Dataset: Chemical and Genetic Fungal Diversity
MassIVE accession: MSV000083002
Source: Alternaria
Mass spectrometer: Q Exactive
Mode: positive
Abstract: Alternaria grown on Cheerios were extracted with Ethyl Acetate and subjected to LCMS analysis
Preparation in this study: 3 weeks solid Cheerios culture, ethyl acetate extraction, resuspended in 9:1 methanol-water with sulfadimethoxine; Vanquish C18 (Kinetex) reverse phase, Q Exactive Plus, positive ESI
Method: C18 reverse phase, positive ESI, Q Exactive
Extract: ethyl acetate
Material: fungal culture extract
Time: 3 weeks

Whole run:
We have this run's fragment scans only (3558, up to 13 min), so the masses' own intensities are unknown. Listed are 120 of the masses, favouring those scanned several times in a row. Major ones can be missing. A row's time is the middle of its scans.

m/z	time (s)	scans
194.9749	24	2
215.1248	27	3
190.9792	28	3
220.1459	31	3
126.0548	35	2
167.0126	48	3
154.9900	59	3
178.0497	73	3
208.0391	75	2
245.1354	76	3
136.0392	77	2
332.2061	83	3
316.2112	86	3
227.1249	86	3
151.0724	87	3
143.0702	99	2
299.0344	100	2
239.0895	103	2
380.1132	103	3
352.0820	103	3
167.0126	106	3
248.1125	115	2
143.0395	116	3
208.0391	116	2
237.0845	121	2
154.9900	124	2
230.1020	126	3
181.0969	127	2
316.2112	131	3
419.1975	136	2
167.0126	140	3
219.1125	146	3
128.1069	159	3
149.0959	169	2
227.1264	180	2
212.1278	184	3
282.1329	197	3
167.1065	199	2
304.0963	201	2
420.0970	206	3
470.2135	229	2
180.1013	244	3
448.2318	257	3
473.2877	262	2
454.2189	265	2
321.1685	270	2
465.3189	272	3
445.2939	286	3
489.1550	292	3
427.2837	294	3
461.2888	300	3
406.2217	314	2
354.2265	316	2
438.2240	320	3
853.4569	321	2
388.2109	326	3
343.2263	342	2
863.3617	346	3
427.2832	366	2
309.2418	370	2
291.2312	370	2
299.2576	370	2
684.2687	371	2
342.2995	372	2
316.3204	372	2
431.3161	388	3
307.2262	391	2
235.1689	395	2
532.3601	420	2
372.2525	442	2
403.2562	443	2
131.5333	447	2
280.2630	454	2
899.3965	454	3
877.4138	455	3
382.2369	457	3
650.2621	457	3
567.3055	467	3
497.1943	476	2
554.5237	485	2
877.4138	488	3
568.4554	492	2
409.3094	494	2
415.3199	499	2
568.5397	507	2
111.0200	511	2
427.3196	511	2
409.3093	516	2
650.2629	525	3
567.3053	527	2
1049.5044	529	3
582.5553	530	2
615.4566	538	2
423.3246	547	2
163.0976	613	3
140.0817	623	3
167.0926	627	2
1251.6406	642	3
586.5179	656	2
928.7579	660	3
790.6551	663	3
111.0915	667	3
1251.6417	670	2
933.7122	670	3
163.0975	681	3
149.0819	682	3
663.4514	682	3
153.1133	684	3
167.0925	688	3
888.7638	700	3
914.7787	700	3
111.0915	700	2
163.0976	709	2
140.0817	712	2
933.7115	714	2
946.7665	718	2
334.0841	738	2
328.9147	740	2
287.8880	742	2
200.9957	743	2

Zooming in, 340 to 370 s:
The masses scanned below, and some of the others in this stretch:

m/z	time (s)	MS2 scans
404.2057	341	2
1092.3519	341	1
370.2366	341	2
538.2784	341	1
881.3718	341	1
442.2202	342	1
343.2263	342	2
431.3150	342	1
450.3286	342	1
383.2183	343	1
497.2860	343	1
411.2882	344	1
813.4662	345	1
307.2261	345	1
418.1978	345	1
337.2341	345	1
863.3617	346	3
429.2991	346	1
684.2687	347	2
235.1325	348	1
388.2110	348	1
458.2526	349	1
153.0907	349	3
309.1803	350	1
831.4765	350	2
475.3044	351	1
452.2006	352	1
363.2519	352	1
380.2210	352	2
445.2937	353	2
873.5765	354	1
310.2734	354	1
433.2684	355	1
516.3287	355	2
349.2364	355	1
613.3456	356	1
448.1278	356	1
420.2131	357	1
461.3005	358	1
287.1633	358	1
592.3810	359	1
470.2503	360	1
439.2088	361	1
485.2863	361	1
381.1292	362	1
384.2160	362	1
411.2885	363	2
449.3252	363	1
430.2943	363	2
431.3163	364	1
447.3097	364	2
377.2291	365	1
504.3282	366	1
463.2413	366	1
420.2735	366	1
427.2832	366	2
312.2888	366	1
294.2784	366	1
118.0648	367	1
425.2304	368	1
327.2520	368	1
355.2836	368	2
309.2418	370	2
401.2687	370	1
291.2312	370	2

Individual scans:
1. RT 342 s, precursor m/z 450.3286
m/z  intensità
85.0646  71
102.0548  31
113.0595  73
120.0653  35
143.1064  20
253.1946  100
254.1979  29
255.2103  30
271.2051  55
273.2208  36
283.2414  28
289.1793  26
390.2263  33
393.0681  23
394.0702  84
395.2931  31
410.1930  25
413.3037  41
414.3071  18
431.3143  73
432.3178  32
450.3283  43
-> Ion formula probably C27H45O5+. The selected precursor is its M+1 isotope peak. Confidence 0.69.

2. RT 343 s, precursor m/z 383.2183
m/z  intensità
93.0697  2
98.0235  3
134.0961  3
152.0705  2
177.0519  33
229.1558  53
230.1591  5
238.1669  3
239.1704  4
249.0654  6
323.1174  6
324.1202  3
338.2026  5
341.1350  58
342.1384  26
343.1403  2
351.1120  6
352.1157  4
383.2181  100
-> Likely formula C22H32O4 ([M+Na]+, ion C22H32NaO4+).

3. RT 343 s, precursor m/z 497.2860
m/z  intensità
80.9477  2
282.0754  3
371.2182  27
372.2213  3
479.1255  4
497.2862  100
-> Likely formula C28H42O6 ([M+Na]+, ion C28H42NaO6+). A better scan would help confirm this. Confidence 0.81.
Fragment ions: 371.2182 C21H32NaO4+; 497.2862 precursor

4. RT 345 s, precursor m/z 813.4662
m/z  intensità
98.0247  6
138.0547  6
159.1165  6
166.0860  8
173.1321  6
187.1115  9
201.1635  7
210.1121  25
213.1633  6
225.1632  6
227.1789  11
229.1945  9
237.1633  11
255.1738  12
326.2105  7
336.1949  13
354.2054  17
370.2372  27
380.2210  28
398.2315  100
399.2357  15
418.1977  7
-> Low-mass fragments fit 173.1321 C13H17+, 159.1165 C12H15+, 138.0547 C7H8NO2+.

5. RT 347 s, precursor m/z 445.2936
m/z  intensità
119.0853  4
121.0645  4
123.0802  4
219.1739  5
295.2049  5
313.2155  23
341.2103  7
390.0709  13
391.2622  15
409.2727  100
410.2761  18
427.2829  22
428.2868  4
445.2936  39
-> Composition C27H41O5+; not identified further. Confidence 1.00.
Fragment ions: 119.0853 C9H11+; 121.0645 C8H9O+; 123.0802 C8H11O+; 219.1739 C15H23O+; 295.2049 C21H27O+; 313.2155 C21H29O2+; 341.2103 C22H29O3+; 391.2622 C27H35O2+; 409.2727 C27H37O3+; 427.2829 C27H39O4+; 445.2936 precursor

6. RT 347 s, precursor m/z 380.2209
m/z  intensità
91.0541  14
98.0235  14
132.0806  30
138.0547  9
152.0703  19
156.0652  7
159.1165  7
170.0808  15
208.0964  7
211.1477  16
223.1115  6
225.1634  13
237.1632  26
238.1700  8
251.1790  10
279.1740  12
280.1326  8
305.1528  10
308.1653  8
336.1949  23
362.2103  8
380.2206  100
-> Composition C24H30NO3+; not identified further. Confidence 0.97.
Fragment ions: 91.0541 C7H7+; 98.0235 C4H4NO2+; 132.0806 C9H10N+; 138.0547 C7H8NO2+; 152.0703 C8H10NO2+; 156.0652 C7H10NO3+; 159.1165 C12H15+; 170.0808 C8H12NO3+; 208.0964 C11H14NO3+; 211.1477 C16H19+; 223.1115 C16H15O+; 225.1634 C17H21+; 237.1632 C18H21+; 251.1790 C19H23+; 279.1740 C20H23O+; 280.1326 C18H18NO2+; 305.1528 C21H21O2+; 336.1949 C22H26NO2+; 362.2103 C24H28NO2+; 380.2206 precursor

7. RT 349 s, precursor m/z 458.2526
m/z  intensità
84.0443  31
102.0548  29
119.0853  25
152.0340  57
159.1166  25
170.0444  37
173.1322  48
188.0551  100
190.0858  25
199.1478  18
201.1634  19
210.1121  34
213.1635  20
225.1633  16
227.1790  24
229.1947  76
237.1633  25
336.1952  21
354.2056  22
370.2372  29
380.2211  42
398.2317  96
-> Likely formula C26H35NO6 ([M+H]+, ion C26H36NO6+). Confidence 0.93.
Fragment ions: 84.0443 C4H6NO+; 102.0548 C4H8NO2+; 119.0853 C9H11+; 152.0340 C7H6NO3+; 159.1166 C12H15+; 170.0444 C7H8NO4+; 173.1322 C13H17+; 188.0551 C7H10NO5+; 190.0858 C11H12NO2+; 199.1478 C15H19+; 201.1634 C15H21+; 210.1121 C11H16NO3+; 213.1635 C16H21+; 225.1633 C17H21+; 227.1790 C17H23+; 229.1947 C17H25+; 237.1633 C18H21+; 336.1952 C22H26NO2+; 354.2056 C22H28NO3+; 370.2372 C23H32NO3+; 380.2211 C24H30NO3+; 398.2317 C24H32NO4+

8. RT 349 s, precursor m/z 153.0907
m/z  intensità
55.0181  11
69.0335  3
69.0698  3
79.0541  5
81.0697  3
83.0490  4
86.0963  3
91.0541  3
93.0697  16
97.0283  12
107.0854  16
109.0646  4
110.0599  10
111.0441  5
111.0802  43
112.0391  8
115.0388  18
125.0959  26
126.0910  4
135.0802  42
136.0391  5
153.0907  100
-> Composition C9H13O2+; not identified further. Confidence 1.00.
Fragment ions: 55.0181 C3H3O+; 69.0335 C4H5O+; 69.0698 C5H9+; 79.0541 C6H7+; 81.0697 C6H9+; 83.0490 C5H7O+; 91.0541 C7H7+; 93.0697 C7H9+; 97.0283 C5H5O2+; 107.0854 C8H11+; 109.0646 C7H9O+; 111.0441 C6H7O2+; 111.0802 C7H11O+; 125.0959 C8H13O+; 135.0802 C9H11O+; 153.0907 precursor

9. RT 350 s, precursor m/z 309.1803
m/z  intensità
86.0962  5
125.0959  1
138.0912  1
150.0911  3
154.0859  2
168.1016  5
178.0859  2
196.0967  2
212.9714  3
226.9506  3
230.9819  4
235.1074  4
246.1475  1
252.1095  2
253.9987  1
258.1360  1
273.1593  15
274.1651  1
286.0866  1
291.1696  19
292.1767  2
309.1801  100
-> Ion formula probably C16H25N2O4+. Confidence 0.79.
Fragment ions: 86.0962 C5H12N+; 125.0959 C8H13O+; 138.0912 C8H12NO+; 150.0911 C9H12NO+; 154.0859 C8H12NO2+; 168.1016 C9H14NO2+; 178.0859 C10H12NO2+; 196.0967 C10H14NO3+; 235.1074 C12H15N2O3+; 246.1475 C15H20NO2+; 273.1593 C16H21N2O2+; 291.1696 C16H23N2O3+; 309.1801 precursor

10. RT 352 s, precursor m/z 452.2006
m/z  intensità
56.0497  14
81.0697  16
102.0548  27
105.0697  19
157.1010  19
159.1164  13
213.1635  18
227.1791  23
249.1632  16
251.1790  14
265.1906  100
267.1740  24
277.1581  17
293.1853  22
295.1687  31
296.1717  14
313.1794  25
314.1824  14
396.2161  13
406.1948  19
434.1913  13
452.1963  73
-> Neutral losses: H2O to 434.1913, CH2O2 to 406.1948. Low-mass fragments fit 159.1164 C12H15+, 157.1010 C12H13+, 105.0697 C8H9+, 102.0548 C4H8NO2+, 81.0697 C6H9+, 56.0497 C3H6N+. Formula candidates: C21H30N3O8+ 0.30.

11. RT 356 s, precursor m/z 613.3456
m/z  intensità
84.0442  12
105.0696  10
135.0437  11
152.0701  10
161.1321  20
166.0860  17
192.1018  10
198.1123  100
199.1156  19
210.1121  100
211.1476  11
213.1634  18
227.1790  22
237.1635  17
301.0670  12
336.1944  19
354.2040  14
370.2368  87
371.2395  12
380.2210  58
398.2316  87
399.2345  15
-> Low-mass fragments fit 161.1321 C12H17+, 152.0701 C8H10NO2+, 105.0696 C8H9+, 84.0442 C4H6NO+.

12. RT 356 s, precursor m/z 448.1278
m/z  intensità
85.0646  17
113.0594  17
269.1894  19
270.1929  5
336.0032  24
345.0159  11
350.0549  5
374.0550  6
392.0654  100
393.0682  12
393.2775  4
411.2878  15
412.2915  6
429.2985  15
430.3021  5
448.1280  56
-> Likely metal adduct ion. Confidence 0.50.

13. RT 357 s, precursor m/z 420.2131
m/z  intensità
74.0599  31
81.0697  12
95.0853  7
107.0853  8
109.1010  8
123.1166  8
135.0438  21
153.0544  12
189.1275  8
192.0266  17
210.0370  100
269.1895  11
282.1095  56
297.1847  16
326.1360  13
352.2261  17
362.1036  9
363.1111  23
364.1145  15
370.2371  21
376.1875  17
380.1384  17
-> Low-mass fragments fit 153.0544 C8H9O3+, 123.1166 C9H15+, 109.1010 C8H13+, 107.0853 C8H11+, 95.0853 C7H11+, 81.0697 C6H9+, 74.0599 C3H8NO+.

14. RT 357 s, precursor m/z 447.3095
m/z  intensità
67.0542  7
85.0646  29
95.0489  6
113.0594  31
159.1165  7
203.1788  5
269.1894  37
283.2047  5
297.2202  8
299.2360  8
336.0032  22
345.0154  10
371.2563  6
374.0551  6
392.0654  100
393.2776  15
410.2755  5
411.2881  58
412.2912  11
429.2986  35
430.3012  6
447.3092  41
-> Composition C27H43O5+; not identified further. Confidence 1.00.
Fragment ions: 67.0542 C5H7+; 85.0646 C5H9O+; 95.0489 C6H7O+; 113.0594 C6H9O2+; 159.1165 C12H15+; 203.1788 C15H23+; 269.1894 C19H25O+; 283.2047 C20H27O+; 297.2202 C21H29O+; 299.2360 C21H31O+; 371.2563 C24H35O3+; 393.2776 C27H37O2+; 411.2881 C27H39O3+; 429.2986 C27H41O4+; 447.3092 precursor

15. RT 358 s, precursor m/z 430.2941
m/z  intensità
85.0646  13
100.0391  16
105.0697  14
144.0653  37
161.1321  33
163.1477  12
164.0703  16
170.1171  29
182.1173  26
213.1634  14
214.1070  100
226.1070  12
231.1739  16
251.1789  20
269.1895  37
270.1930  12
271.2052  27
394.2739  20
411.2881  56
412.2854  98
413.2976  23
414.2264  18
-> Tentatively CCC(C)c1c(O)c(C(=O)C2C3C(C)CC(C)CC3C=CC2C2(C)OC2C)c(O)n1C (C26H39NO4, [M+H]+). Confidence 0.53.
Fragment ions: 85.0646 C5H9O+; 100.0391 C4H6NO2+; 105.0697 C8H9+; 144.0653 C6H10NO3+; 161.1321 C12H17+; 163.1477 C12H19+; 164.0703 C9H10NO2+; 170.1171 C9H16NO2+; 182.1173 C10H16NO2+; 213.1634 C16H21+; 214.1070 C10H16NO4+; 226.1070 C11H16NO4+; 231.1739 C16H23O+; 251.1789 C19H23+; 269.1895 C19H25O+; 271.2052 C19H27O+; 394.2739 C26H36NO2+; 412.2854 C26H38NO3+
Structure candidates for C26H39NO4 [M+H]+, most likely first: 0.53 CCC(C)c1c(O)c(C(=O)C2C3C(C)CC(C)CC3C=CC2C2(C)OC2C)c(O)n1C; 0.06 C=C(C(C)O)C1C=CC2CC(C)CC(C)C2C1C(O)=C1C(=O)C(C(C)CC)N(C)C1=O; 0.05 CC1=CC2CC(C)CC(C)C2C(C(=O)C2=C(O)C(C(C)C)N(C)C2=O)C1C1(C)OC1C; 0.03 CC(C)CC1C(=O)C(=C(O)C2C3C(C)CC(C)CC3C=CC2C2(C)OC2C)C(=O)N1C; 0.33 something else

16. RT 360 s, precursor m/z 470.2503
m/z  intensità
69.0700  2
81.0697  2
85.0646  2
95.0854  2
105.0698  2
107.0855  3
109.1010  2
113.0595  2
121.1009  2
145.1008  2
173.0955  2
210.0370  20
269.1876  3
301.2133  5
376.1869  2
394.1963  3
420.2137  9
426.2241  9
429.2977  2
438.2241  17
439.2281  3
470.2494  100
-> Ion formula probably C25H37NNaO6+. This ion alone may not settle the call. Confidence 0.90.
Fragment ions: 69.0700 C5H9+; 81.0697 C6H9+; 85.0646 C5H9O+; 95.0854 C7H11+; 105.0698 C8H9+; 107.0855 C8H11+; 109.1010 C8H13+; 113.0595 C6H9O2+; 121.1009 C9H13+; 145.1008 C11H13+; 173.0955 C12H13O+; 210.0370 C7H9NNaO5+; 269.1876 C17H26NaO+; 301.2133 C18H30NaO2+; 426.2241 C23H33NNaO5+; 438.2241 C24H33NNaO5+; 470.2494 precursor

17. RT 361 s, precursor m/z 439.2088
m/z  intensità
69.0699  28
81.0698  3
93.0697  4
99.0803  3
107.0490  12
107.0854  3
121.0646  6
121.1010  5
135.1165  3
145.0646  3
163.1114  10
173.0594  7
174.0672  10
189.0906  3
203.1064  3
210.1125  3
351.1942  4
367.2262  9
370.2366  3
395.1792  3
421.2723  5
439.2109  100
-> Likely formula C26H30O6 ([M+H]+, ion C26H31O6+). Confidence 0.89.
Fragment ions: 69.0699 C5H9+; 81.0698 C6H9+; 93.0697 C7H9+; 99.0803 C6H11O+; 107.0490 C7H7O+; 107.0854 C8H11+; 121.0646 C8H9O+; 121.1010 C9H13+; 135.1165 C10H15+; 145.0646 C10H9O+; 163.1114 C11H15O+; 173.0594 C11H9O2+; 174.0672 C11H10O2+•; 189.0906 C12H13O2+; 203.1064 C13H15O2+; 351.1942 C23H27O3+; 367.2262 C24H31O3+; 439.2109 precursor
Structure candidates for C26H30O6 [M+H]+, most likely first: 0.10 CCC(C)C=CC=CC=CC(=O)C=C(O)C1=C2CC3=C(COC(C)C3)C(=O)C2(C)OC1=O (in silico); 0.90 something else

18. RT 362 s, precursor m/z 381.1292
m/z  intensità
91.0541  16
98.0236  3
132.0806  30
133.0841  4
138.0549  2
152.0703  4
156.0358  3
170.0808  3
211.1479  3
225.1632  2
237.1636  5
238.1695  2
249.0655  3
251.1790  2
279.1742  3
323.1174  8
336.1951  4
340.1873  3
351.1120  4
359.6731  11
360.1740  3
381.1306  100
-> Ion formula probably C20H22NaO6+. A better scan would help confirm this.

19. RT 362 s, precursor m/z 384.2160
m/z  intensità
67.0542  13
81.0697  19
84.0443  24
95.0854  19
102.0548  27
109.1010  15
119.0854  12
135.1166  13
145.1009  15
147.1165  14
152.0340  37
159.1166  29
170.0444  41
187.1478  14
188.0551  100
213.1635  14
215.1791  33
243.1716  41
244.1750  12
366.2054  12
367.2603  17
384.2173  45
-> Ion formula probably C23H30NO4+. This ion alone may not settle the call. Confidence 0.60.
Fragment ions: 67.0542 C5H7+; 81.0697 C6H9+; 84.0443 C4H6NO+; 95.0854 C7H11+; 102.0548 C4H8NO2+; 109.1010 C8H13+; 119.0854 C9H11+; 135.1166 C10H15+; 145.1009 C11H13+; 147.1165 C11H15+; 152.0340 C7H6NO3+; 159.1166 C12H15+; 170.0444 C7H8NO4+; 187.1478 C14H19+; 213.1635 C16H21+; 215.1791 C16H23+; 366.2054 C23H28NO3+; 384.2173 precursor

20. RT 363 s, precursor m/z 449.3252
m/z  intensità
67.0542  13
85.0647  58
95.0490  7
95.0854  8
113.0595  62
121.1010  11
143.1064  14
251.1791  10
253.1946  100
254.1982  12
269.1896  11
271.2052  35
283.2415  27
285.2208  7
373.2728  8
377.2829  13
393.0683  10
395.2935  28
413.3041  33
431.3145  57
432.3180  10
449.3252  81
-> Ion formula probably C27H45O5+. Confidence 0.59.
Fragment ions: 67.0542 C5H7+; 85.0647 C5H9O+; 95.0490 C6H7O+; 95.0854 C7H11+; 113.0595 C6H9O2+; 121.1010 C9H13+; 143.1064 C8H15O2+; 271.2052 C19H27O+; 283.2415 C21H31+; 285.2208 C20H29O+; 373.2728 C24H37O3+; 377.2829 C27H37O+; 395.2935 C27H39O2+; 413.3041 C27H41O3+; 431.3145 C27H43O4+; 449.3252 precursor

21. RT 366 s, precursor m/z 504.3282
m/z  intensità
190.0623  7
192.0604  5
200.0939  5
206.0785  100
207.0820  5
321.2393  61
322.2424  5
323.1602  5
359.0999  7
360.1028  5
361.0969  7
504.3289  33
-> Ion formula probably C27H47NNaO6+. This ion alone may not settle the call. Confidence 0.63.
Fragment ions: 206.0785 C9H13NNaO3+; 321.2393 C18H34NaO3+; 504.3289 precursor

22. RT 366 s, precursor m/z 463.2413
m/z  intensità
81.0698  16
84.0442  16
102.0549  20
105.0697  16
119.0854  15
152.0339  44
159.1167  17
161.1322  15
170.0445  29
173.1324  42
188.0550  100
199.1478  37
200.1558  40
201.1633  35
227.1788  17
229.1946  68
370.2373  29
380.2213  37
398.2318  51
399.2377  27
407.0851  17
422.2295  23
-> Ion formula probably C24H35N2O7+. Confidence 0.56.
Fragment ions: 81.0698 C6H9+; 84.0442 C4H6NO+; 102.0549 C4H8NO2+; 105.0697 C8H9+; 119.0854 C9H11+; 152.0339 C7H6NO3+; 159.1167 C12H15+; 161.1322 C12H17+; 170.0445 C7H8NO4+; 173.1324 C13H17+; 188.0550 C7H10NO5+; 199.1478 C15H19+; 200.1558 C15H20+•; 201.1633 C15H21+; 227.1788 C17H23+; 229.1946 C17H25+; 370.2373 C23H32NO3+; 422.2295 C23H34O7+•

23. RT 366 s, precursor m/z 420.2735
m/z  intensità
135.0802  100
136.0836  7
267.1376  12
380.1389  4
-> Likely formula C24H34O5 ([M+NH4]+, ion C24H38NO5+). Confidence 0.83.
Fragment ions: 135.0802 C9H11O+

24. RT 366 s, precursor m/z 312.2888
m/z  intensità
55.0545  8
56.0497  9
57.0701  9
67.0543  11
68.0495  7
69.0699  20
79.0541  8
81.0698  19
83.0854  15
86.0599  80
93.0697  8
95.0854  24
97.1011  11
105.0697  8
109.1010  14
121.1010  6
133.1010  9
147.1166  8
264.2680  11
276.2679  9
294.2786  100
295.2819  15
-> Tentatively the lipid SPB 19:2;O2 (C19H37NO2, [M+H]+). Confidence 0.88.
Fragment ions: 55.0545 C4H7+; 56.0497 C3H6N+; 57.0701 C4H9+; 67.0543 C5H7+; 68.0495 C4H6N+; 69.0699 C5H9+; 79.0541 C6H7+; 81.0698 C6H9+; 83.0854 C6H11+; 86.0599 C4H8NO+; 93.0697 C7H9+; 95.0854 C7H11+; 97.1011 C7H13+; 105.0697 C8H9+; 109.1010 C8H13+; 121.1010 C9H13+; 133.1010 C10H13+; 147.1166 C11H15+; 264.2680 C18H34N+; 276.2679 C19H34N+; 294.2786 C19H36NO+

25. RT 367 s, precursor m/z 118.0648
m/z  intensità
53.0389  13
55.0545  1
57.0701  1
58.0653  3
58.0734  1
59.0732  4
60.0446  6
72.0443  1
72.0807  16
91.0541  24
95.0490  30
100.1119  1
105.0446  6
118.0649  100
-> Ion formula probably C8H8N+.

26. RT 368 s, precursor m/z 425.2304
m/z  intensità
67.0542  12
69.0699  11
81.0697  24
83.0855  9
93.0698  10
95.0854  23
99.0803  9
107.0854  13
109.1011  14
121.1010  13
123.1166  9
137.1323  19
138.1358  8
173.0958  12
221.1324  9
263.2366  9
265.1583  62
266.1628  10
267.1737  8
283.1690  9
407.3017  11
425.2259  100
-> Appears at about the same time as scan 23, and together they fit one molecule, C24H34O5, as [M+NH4]+ there and [M+Na]+ here. Going by this scan only: Low-mass fragments fit 137.1323 C10H17+, 123.1166 C9H15+, 121.1010 C9H13+, 109.1011 C8H13+, 107.0854 C8H11+, 99.0803 C6H11O+, 95.0854 C7H11+, 93.0698 C7H9+, 83.0855 C6H11+, 81.0697 C6H9+, 69.0699 C5H9+, 67.0542 C5H7+. Formula candidates: C26H33O5+ 0.16.

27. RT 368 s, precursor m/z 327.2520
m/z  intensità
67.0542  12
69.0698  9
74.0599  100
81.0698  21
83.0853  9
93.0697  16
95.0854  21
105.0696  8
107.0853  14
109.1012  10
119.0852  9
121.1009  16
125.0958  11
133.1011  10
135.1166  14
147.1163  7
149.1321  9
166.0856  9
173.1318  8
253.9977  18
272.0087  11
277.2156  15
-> Likely formula C19H34O4 ([M+H]+, ion C19H35O4+). Confidence 0.79.
Fragment ions: 67.0542 C5H7+; 69.0698 C5H9+; 81.0698 C6H9+; 83.0853 C6H11+; 93.0697 C7H9+; 95.0854 C7H11+; 105.0696 C8H9+; 107.0853 C8H11+; 109.1012 C8H13+; 119.0852 C9H11+; 121.1009 C9H13+; 125.0958 C8H13O+; 133.1011 C10H13+; 135.1166 C10H15+; 147.1163 C11H15+; 149.1321 C11H17+; 173.1318 C13H17+; 277.2156 C18H29O2+

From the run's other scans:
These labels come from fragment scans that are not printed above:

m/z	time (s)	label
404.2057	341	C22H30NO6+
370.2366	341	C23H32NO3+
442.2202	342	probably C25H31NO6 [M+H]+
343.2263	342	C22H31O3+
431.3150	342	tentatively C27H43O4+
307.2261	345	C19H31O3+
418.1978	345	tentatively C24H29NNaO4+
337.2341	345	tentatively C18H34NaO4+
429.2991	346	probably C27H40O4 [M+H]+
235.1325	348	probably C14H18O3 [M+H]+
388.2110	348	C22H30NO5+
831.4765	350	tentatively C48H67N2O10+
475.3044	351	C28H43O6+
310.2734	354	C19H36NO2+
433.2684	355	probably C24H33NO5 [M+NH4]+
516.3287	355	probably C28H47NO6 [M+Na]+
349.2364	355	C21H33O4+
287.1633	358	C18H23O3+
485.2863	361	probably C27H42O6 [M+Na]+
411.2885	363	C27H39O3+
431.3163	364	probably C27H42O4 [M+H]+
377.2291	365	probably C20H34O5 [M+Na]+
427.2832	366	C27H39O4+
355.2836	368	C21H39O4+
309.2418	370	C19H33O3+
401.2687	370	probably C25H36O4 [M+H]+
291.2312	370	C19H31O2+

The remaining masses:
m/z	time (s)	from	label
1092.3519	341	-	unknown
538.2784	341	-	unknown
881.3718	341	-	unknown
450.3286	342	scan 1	perhaps an isotope peak of C27H45O5+
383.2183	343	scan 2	probably C22H32O4 [M+Na]+
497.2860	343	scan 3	probably C28H42O6 [M+Na]+
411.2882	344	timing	probably [M+H-H2O]+ of the molecule that gives 429.2991 (C27H40O4)
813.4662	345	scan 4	unknown
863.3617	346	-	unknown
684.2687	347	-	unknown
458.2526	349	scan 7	probably C26H35NO6 [M+H]+
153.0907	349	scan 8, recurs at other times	C9H13O2+ (perhaps background, or a peak's tail)
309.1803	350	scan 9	tentatively C16H25N2O4+
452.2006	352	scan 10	unknown
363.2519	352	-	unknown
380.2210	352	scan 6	C24H30NO3+
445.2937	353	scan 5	C27H41O5+
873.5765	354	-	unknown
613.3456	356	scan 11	unknown
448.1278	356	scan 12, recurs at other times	probably a metal adduct ion (perhaps background, or a peak's tail)
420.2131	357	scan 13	unknown
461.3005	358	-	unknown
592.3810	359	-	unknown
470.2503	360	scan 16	tentatively C25H37NNaO6+
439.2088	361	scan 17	probably C26H30O6 [M+H]+
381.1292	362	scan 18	tentatively C20H22NaO6+
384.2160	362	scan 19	tentatively C23H30NO4+
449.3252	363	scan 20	tentatively C27H45O5+
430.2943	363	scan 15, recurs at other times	tentatively CCC(C)c1c(O)c(C(=O)C2C3C(C)CC(C)CC3C=CC2C2(C)OC2C)c(O)n1C, C26H39NO4 [M+H]+ (perhaps background, or a peak's tail)
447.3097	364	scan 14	C27H43O5+
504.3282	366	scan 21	tentatively C27H47NNaO6+
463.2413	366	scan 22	tentatively C24H35N2O7+
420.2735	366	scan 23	probably C24H34O5 [M+NH4]+
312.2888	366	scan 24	tentatively SPB 19:2;O2, C19H37NO2 [M+H]+
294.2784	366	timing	probably [M+H-H2O]+ of the molecule that gives 312.2888 (tentatively SPB 19:2;O2)
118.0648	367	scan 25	tentatively C8H8N+
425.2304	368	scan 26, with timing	probably [M+Na]+ of the molecule that gives 420.2735 (C24H34O5)
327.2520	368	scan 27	probably C19H34O4 [M+H]+

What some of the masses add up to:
- At 346 s, 2 masses probably come from one molecule, C27H40O4: 429.2991 [M+H]+ and 411.2882 [M+H-H2O]+.
- At 366 s, 2 masses probably come from one molecule, C24H34O5: 420.2735 [M+NH4]+ and 425.2304 [M+Na]+.
- At 366 s, 2 masses probably come from one molecule, tentatively SPB 19:2;O2 (C19H37NO2): 312.2888 [M+H]+ and 294.2784 [M+H-H2O]+.